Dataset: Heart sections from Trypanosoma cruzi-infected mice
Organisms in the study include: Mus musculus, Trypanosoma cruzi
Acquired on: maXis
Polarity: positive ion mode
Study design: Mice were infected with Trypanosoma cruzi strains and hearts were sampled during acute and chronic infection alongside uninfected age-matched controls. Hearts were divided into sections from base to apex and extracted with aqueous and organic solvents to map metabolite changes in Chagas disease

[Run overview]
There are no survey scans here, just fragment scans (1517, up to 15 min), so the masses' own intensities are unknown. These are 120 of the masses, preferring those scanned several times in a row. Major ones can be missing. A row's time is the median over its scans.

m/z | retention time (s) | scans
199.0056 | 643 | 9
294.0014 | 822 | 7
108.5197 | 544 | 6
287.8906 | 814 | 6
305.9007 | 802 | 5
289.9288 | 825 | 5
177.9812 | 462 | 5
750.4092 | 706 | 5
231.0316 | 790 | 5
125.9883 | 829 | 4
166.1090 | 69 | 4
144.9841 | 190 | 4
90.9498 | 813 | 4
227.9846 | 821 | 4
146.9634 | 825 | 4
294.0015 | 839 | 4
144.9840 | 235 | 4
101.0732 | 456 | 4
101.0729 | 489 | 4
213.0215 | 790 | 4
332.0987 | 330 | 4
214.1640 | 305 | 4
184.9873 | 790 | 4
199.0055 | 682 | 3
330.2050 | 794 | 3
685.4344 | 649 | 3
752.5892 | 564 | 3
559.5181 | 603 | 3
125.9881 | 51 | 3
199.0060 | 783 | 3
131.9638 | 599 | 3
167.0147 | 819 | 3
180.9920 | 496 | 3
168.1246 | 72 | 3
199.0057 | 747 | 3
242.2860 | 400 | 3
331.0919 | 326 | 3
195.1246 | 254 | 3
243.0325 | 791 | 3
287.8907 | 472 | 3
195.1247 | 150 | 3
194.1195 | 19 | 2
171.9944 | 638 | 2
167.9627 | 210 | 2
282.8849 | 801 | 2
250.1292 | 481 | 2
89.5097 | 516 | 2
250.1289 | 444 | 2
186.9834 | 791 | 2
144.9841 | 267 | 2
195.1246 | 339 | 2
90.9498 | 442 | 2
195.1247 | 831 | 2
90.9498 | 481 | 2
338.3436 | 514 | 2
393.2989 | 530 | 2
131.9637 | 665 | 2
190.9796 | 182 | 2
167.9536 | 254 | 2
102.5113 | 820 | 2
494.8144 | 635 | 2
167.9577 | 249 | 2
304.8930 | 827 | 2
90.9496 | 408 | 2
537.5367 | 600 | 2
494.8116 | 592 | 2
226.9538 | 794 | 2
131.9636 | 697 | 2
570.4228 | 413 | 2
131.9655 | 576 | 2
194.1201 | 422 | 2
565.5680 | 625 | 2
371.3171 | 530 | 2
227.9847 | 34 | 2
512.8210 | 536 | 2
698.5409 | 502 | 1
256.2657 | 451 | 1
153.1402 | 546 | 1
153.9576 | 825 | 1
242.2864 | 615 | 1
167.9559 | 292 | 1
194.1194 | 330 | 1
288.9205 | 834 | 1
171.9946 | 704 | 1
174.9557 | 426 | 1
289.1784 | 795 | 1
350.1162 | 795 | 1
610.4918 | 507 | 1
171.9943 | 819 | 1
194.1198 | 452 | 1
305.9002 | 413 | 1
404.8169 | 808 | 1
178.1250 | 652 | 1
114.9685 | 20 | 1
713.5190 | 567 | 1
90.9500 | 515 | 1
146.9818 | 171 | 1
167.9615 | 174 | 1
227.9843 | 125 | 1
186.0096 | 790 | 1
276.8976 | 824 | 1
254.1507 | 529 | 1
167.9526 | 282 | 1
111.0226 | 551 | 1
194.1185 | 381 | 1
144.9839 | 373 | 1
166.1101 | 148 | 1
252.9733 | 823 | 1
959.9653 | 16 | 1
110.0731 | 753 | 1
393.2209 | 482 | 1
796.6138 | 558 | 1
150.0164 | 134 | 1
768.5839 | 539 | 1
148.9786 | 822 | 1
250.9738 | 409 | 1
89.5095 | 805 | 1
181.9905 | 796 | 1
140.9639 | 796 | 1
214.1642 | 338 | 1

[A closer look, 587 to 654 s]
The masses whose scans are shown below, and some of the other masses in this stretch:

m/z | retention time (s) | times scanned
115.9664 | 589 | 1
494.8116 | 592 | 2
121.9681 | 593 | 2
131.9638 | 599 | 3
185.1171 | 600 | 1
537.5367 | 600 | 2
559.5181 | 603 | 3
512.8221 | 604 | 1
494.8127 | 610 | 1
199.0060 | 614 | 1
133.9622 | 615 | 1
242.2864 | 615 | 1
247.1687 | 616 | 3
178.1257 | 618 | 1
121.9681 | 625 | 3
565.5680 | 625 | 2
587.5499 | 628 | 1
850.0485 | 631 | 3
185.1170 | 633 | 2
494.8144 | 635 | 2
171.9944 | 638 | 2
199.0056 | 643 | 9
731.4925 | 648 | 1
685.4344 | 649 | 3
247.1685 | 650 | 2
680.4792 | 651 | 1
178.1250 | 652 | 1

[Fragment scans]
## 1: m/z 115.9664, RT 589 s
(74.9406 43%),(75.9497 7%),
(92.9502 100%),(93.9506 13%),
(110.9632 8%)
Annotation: Likely inorganic or metal-containing ion. Confidence 0.80.

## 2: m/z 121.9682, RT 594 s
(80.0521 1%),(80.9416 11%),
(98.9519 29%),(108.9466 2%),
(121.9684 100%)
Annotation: Likely inorganic or metal-containing ion. Confidence 0.80.

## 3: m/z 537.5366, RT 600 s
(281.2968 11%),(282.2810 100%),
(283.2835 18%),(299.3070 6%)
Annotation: [M+H]+ of C34H68N2O2; a weak lead is N-[2-(hexadecanoylamino)ethyl]hexadecanamide, CCCCCCCCCCCCCCCC(=O)NCCNC(=O)CCCCCCCCCCCCCCC or something close to it. Confidence 0.68. Likely class: Fatty Acyls.
Peaks: m/z 299.3070 C18H39N2O+; m/z 282.2810 C18H36NO+; m/z 281.2968 C18H37N2+

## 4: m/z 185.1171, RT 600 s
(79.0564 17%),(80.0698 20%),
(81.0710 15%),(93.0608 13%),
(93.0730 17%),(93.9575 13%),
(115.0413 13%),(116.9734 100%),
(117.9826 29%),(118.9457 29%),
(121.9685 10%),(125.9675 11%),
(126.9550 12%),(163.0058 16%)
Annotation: Best ion formula, uncertain: C10H17O3+. This spectrum alone may not be enough to confirm it. Some main peaks are unassigned, so the spectrum may be mixed.

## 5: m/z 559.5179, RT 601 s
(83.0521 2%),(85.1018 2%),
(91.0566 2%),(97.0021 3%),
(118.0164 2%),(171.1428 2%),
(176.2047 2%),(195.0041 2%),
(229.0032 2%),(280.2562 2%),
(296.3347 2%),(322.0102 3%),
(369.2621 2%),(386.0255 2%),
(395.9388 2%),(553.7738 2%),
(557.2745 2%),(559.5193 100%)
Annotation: Comes out with scan 3, and the two masses fit one molecule, C34H68N2O2, as [M+H]+ there and [M+Na]+ here. That would make the ion C34H68N2NaO2+.

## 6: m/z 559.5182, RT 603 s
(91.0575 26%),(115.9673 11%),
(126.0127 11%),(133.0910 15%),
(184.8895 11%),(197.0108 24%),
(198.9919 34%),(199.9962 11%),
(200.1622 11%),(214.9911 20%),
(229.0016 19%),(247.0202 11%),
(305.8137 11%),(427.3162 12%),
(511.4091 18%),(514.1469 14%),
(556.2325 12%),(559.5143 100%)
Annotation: Appears at about the same time as scan 3, and together they fit one molecule, C34H68N2O2, as [M+H]+ there and [M+Na]+ here. So this ion is probably C34H68N2NaO2+.

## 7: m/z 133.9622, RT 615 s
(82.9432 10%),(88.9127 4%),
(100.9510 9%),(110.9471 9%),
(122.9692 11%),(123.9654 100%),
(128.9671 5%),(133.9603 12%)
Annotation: Likely inorganic or metal-containing ion. Confidence 0.80.

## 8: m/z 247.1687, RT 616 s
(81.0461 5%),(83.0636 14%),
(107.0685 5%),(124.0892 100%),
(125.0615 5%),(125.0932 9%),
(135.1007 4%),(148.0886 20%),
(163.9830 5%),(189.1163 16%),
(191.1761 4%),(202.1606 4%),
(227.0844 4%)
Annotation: Possibly a dimer of the ion at 124.0892. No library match. Formula candidates: C16H23O2+ 0.15.

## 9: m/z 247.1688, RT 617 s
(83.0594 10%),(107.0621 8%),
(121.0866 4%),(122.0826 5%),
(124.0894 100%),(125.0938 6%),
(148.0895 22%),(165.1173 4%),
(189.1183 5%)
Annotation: Possibly a dimer of the ion at 124.0894. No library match. Formula candidates: C16H23O2+ 0.38.

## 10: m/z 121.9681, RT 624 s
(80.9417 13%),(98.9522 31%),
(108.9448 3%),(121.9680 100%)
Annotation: Likely inorganic or metal-containing ion. Confidence 0.80.

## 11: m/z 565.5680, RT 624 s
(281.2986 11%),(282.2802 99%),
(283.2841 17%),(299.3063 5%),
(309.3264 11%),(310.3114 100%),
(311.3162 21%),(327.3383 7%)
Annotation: Likely N-[2-(hexadecanoylamino)ethyl]octadecanamide, CCCCCCCCCCCCCCCCCC(=O)NCCNC(=O)CCCCCCCCCCCCCCC or a close isomer (C36H72N2O2, [M+H]+). Confidence 0.73. Likely class: Fatty Acyls.
Peaks: m/z 327.3383 C20H43N2O+; m/z 310.3114 C20H40NO+; m/z 309.3264 C20H41N2+; m/z 299.3063 C18H39N2O+; m/z 282.2802 C18H36NO+

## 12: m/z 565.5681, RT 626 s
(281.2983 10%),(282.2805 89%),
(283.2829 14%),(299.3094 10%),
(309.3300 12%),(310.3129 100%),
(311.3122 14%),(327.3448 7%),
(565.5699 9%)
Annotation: Likely N-[2-(hexadecanoylamino)ethyl]octadecanamide, CCCCCCCCCCCCCCCCCC(=O)NCCNC(=O)CCCCCCCCCCCCCCC or a close isomer (C36H72N2O2, [M+H]+). Confidence 0.73. Likely class: Fatty Acyls.
Peaks: m/z 565.5699 precursor; m/z 310.3129 C20H40NO+; m/z 282.2805 C18H36NO+; m/z 281.2983 C18H37N2+

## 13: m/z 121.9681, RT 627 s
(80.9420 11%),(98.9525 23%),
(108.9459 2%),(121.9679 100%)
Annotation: Likely inorganic or metal-containing ion. Confidence 0.80.

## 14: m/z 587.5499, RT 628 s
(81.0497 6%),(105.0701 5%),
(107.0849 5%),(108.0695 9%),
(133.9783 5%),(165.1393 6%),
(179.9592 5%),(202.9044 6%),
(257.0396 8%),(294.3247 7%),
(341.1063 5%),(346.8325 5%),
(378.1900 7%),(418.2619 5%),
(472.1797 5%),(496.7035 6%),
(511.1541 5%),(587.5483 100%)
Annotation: Comes out with scan 11, and the two masses fit one molecule, C36H72N2O2, as [M+H]+ there and [M+Na]+ here. That would make the ion C36H72N2NaO2+.

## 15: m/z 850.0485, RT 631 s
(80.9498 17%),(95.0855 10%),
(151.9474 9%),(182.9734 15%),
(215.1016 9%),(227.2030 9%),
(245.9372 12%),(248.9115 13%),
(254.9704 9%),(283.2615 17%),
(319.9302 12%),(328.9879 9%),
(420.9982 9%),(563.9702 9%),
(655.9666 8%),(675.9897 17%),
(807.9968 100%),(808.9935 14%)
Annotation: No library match. Formula: undetermined. Mass differences fit C3H6 to 807.9968.

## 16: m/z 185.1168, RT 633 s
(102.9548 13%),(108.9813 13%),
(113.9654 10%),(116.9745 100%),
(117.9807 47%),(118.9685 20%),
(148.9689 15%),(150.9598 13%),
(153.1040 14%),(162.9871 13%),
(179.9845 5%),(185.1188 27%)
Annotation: Likely inorganic or metal-containing ion. Confidence 0.80.

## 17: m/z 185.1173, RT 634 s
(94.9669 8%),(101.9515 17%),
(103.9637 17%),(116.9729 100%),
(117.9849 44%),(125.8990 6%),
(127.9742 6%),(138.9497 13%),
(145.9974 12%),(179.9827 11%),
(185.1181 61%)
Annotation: Best ion formula, uncertain: C10H17O3+. This spectrum alone may not be enough to confirm it. Some main peaks are unassigned, so the spectrum may be mixed.

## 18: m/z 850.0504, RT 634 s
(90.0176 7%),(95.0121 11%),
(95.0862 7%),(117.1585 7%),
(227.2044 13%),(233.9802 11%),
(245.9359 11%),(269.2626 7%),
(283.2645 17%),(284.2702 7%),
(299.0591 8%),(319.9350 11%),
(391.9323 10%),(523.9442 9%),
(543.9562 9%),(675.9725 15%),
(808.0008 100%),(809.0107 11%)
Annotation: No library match. Formula: undetermined. Mass differences fit C3H6 to 808.0008.

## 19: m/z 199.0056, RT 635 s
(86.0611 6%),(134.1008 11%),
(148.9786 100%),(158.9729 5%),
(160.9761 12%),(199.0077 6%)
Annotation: Likely inorganic or metal-containing ion. Confidence 0.80.

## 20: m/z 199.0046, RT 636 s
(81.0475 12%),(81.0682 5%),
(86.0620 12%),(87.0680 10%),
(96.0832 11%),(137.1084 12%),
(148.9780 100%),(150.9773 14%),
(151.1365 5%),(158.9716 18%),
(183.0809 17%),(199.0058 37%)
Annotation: Likely inorganic or metal-containing ion. Confidence 0.80.

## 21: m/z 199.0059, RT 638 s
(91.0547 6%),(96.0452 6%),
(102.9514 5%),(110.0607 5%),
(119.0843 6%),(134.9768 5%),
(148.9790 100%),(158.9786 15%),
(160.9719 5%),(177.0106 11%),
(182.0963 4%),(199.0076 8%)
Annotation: Likely inorganic or metal-containing ion. A better scan would help confirm this. Confidence 0.77.

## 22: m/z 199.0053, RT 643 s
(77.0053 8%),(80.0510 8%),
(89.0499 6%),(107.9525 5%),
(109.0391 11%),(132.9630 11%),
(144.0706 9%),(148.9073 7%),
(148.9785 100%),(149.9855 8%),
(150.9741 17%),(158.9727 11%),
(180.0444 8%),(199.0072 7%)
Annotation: Likely inorganic or metal-containing ion. Confidence 0.80.

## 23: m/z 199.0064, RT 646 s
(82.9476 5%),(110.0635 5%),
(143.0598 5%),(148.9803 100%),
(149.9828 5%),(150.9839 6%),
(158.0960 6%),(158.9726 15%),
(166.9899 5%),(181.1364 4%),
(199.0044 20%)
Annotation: Likely inorganic or metal-containing ion. Confidence 0.80.

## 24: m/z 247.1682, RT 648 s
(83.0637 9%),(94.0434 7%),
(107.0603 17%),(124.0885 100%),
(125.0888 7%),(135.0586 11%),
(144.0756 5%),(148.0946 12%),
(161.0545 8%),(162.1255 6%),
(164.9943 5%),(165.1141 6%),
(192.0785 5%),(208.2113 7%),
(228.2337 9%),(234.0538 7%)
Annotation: Possibly a dimer of the ion at 124.0885. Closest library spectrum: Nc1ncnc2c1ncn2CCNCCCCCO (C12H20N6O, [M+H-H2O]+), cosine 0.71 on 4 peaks; too weak to name it. Formula: undetermined.

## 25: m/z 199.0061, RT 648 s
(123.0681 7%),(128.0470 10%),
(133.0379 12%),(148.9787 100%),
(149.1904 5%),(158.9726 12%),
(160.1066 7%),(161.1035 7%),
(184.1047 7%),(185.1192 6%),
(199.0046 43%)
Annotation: Likely inorganic or metal-containing ion. A better scan would help confirm this. Confidence 0.78.

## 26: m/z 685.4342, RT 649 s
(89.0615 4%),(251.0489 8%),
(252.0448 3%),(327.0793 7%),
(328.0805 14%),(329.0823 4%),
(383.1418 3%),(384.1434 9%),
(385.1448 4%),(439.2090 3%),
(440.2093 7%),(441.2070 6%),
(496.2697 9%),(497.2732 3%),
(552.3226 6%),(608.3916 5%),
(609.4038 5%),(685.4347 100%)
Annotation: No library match. Formula: undetermined.

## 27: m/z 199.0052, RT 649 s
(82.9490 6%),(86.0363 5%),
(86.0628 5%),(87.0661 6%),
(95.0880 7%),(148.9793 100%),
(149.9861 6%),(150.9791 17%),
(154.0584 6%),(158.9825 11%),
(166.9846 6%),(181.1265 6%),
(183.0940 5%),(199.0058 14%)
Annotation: Likely inorganic or metal-containing ion. A better scan would help confirm this. Confidence 0.78.

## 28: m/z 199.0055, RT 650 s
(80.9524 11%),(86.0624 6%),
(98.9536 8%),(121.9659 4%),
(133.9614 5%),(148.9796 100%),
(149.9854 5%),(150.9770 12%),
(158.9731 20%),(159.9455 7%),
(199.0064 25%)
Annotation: Likely inorganic or metal-containing ion. Confidence 0.80.

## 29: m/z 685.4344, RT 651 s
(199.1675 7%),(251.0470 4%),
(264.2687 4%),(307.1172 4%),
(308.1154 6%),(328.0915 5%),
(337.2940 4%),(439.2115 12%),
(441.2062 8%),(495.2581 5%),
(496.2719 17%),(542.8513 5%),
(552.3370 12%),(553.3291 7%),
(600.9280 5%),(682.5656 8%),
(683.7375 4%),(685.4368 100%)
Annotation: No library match. Formula: undetermined.

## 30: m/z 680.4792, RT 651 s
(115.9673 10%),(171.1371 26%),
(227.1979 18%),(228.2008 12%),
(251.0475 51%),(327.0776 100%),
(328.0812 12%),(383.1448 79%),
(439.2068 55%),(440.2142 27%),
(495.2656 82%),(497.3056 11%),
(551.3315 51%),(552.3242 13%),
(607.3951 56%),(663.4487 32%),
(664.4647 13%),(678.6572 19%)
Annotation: [M+NH4]+ of C42H63O4P; best candidate, uncertain: Tris(2,4-di-tert-butylphenyl)phosphate, CC(C)(C)c1ccc(OP(=O)(Oc2ccc(C(C)(C)C)cc2C(C)(C)C)Oc2ccc(C(C)(C)C)cc2C(C)(C)C)c(C(C)(C)C)c1. Confidence 0.52.
Peaks: m/z 663.4487 C42H64O4P+ (loss of NH3); m/z 607.3951 C38H56O4P+ (loss of C4H11N); m/z 552.3242 C33H47NO4P+; m/z 551.3315 C34H48O4P+; m/z 495.2656 C30H40O4P+; m/z 439.2068 C26H32O4P+; m/z 383.1448 C22H24O4P+
Candidates for C42H63O4P [M+NH4]+, with the chance of each: Tris(2,4-di-tert-butylphenyl)phosphate, CC(C)(C)c1ccc(OP(=O)(Oc2ccc(C(C)(C)C)cc2C(C)(C)C)Oc2ccc(C(C)(C)C)cc2C(C)(C)C)c(C(C)(C)C)c1: 0.52; none of these: 0.48

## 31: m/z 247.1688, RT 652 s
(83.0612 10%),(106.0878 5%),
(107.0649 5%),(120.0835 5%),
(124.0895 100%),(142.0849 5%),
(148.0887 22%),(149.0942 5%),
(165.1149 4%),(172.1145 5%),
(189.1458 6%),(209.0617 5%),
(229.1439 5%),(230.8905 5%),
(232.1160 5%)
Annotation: Possibly a dimer of the ion at 124.0895. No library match. Formula candidates: C16H23O2+ 0.25.

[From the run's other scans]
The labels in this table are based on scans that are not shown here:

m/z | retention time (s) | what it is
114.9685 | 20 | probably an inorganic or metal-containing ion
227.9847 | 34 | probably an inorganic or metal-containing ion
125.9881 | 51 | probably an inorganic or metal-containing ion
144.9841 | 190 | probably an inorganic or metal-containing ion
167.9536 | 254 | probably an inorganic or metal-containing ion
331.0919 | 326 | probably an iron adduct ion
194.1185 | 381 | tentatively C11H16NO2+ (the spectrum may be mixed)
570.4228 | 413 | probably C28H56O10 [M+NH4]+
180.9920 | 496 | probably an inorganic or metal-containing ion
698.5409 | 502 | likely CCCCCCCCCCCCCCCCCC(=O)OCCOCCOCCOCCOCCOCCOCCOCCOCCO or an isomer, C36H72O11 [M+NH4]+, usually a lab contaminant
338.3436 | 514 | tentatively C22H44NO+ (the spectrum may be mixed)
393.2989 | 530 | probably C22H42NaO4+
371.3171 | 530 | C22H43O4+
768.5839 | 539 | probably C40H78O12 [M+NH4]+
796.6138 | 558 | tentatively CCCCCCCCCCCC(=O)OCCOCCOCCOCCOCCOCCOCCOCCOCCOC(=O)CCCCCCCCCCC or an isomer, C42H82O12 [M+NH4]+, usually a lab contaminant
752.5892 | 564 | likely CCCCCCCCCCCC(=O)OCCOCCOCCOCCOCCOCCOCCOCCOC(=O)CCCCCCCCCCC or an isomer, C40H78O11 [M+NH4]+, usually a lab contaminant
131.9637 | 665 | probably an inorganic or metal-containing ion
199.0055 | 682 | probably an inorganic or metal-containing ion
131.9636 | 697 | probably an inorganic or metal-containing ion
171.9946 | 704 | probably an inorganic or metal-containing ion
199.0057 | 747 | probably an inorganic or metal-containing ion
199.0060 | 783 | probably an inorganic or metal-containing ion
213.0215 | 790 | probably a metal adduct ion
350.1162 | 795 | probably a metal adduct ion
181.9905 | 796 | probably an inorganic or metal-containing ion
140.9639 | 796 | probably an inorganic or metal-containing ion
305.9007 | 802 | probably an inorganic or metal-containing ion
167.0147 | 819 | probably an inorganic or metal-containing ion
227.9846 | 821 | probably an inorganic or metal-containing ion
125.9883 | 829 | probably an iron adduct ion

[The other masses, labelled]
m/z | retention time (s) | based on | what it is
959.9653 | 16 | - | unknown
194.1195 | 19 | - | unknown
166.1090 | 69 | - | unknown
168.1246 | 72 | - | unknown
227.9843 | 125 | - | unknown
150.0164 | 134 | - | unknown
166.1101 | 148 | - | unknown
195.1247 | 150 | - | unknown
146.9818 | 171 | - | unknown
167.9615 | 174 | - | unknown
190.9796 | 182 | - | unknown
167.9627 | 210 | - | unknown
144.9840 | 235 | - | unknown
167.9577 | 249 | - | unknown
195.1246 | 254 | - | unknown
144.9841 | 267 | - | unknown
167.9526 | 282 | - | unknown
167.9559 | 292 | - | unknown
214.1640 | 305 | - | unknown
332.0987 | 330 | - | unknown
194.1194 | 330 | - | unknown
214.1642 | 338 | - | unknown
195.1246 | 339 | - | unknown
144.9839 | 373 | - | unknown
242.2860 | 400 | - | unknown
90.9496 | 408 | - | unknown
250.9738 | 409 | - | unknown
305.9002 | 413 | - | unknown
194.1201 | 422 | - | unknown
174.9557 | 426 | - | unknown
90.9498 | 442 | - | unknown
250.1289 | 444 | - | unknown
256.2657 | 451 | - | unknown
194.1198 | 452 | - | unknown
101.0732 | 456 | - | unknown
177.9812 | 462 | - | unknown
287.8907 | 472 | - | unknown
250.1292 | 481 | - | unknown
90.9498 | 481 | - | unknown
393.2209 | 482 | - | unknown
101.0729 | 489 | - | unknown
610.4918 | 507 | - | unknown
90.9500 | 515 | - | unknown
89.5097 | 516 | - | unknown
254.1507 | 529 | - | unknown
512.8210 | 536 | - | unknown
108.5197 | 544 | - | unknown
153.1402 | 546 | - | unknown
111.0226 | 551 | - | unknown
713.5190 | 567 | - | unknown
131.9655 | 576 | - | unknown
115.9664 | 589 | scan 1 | probably an inorganic or metal-containing ion
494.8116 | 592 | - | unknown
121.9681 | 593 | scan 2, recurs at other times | probably an inorganic or metal-containing ion (perhaps background, or a peak's tail)
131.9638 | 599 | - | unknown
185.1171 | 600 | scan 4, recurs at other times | tentatively C10H17O3+ (the spectrum may be mixed) (perhaps background, or a peak's tail)
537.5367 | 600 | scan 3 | tentatively N-[2-(hexadecanoylamino)ethyl]hexadecanamide or an isomer, C34H68N2O2 [M+H]+, usually a lab contaminant
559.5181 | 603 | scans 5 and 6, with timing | probably [M+Na]+ of the molecule that gives 537.5367 (tentatively N-[2-(hexadecanoylamino)ethyl]hexadecanamide or an isomer), usually a lab contaminant
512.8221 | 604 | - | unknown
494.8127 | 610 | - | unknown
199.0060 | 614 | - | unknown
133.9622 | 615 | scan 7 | probably an inorganic or metal-containing ion
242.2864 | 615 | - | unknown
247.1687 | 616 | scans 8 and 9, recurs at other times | unknown (perhaps background, or a peak's tail)
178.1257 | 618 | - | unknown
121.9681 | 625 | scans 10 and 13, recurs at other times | probably an inorganic or metal-containing ion (perhaps background, or a peak's tail)
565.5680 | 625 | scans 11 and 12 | likely N-[2-(hexadecanoylamino)ethyl]octadecanamide or an isomer, C36H72N2O2 [M+H]+, usually a lab contaminant
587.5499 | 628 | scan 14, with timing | probably [M+Na]+ of the molecule that gives 565.5680 (likely N-[2-(hexadecanoylamino)ethyl]octadecanamide or an isomer), usually a lab contaminant
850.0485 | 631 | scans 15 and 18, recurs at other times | unknown (perhaps background, or a peak's tail)
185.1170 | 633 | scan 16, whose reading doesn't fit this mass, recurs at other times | unknown (perhaps background, or a peak's tail)
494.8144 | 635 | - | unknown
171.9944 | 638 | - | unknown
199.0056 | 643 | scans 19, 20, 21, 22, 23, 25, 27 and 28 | probably an inorganic or metal-containing ion
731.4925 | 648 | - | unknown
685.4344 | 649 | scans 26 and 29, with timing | probably [M+Na]+ of the molecule that gives 680.4792 (tentatively Tris(2,4-di-tert-butylphenyl)phosphate), usually a lab contaminant
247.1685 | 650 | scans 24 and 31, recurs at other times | unknown (perhaps background, or a peak's tail)
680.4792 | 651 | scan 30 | tentatively Tris(2,4-di-tert-butylphenyl)phosphate, C42H63O4P [M+NH4]+, usually a lab contaminant
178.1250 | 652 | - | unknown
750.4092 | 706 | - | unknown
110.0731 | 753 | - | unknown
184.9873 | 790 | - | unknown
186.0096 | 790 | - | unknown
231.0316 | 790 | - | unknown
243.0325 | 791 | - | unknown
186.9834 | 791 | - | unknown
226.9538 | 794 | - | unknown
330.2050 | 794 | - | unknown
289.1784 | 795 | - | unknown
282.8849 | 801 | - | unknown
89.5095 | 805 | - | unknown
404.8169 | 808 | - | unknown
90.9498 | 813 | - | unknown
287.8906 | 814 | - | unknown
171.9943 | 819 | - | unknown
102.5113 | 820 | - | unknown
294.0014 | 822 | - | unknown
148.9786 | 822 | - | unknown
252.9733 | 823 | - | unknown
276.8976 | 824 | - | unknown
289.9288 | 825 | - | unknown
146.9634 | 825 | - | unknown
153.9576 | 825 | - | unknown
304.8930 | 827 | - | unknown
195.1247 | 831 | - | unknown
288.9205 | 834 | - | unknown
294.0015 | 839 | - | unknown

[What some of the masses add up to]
- At 600 s, 2 masses probably come from one molecule, tentatively N-[2-(hexadecanoylamino)ethyl]hexadecanamide or an isomer (C34H68N2O2), usually a lab contaminant: 537.5367 [M+H]+ and 559.5181 [M+Na]+.
- At 625 s, 2 masses probably come from one molecule, likely N-[2-(hexadecanoylamino)ethyl]octadecanamide or an isomer (C36H72N2O2), usually a lab contaminant: 565.5680 [M+H]+ and 587.5499 [M+Na]+.
- At 651 s, 2 masses probably come from one molecule, tentatively Tris(2,4-di-tert-butylphenyl)phosphate (C42H63O4P), usually a lab contaminant: 680.4792 [M+NH4]+ and 685.4344 [M+Na]+.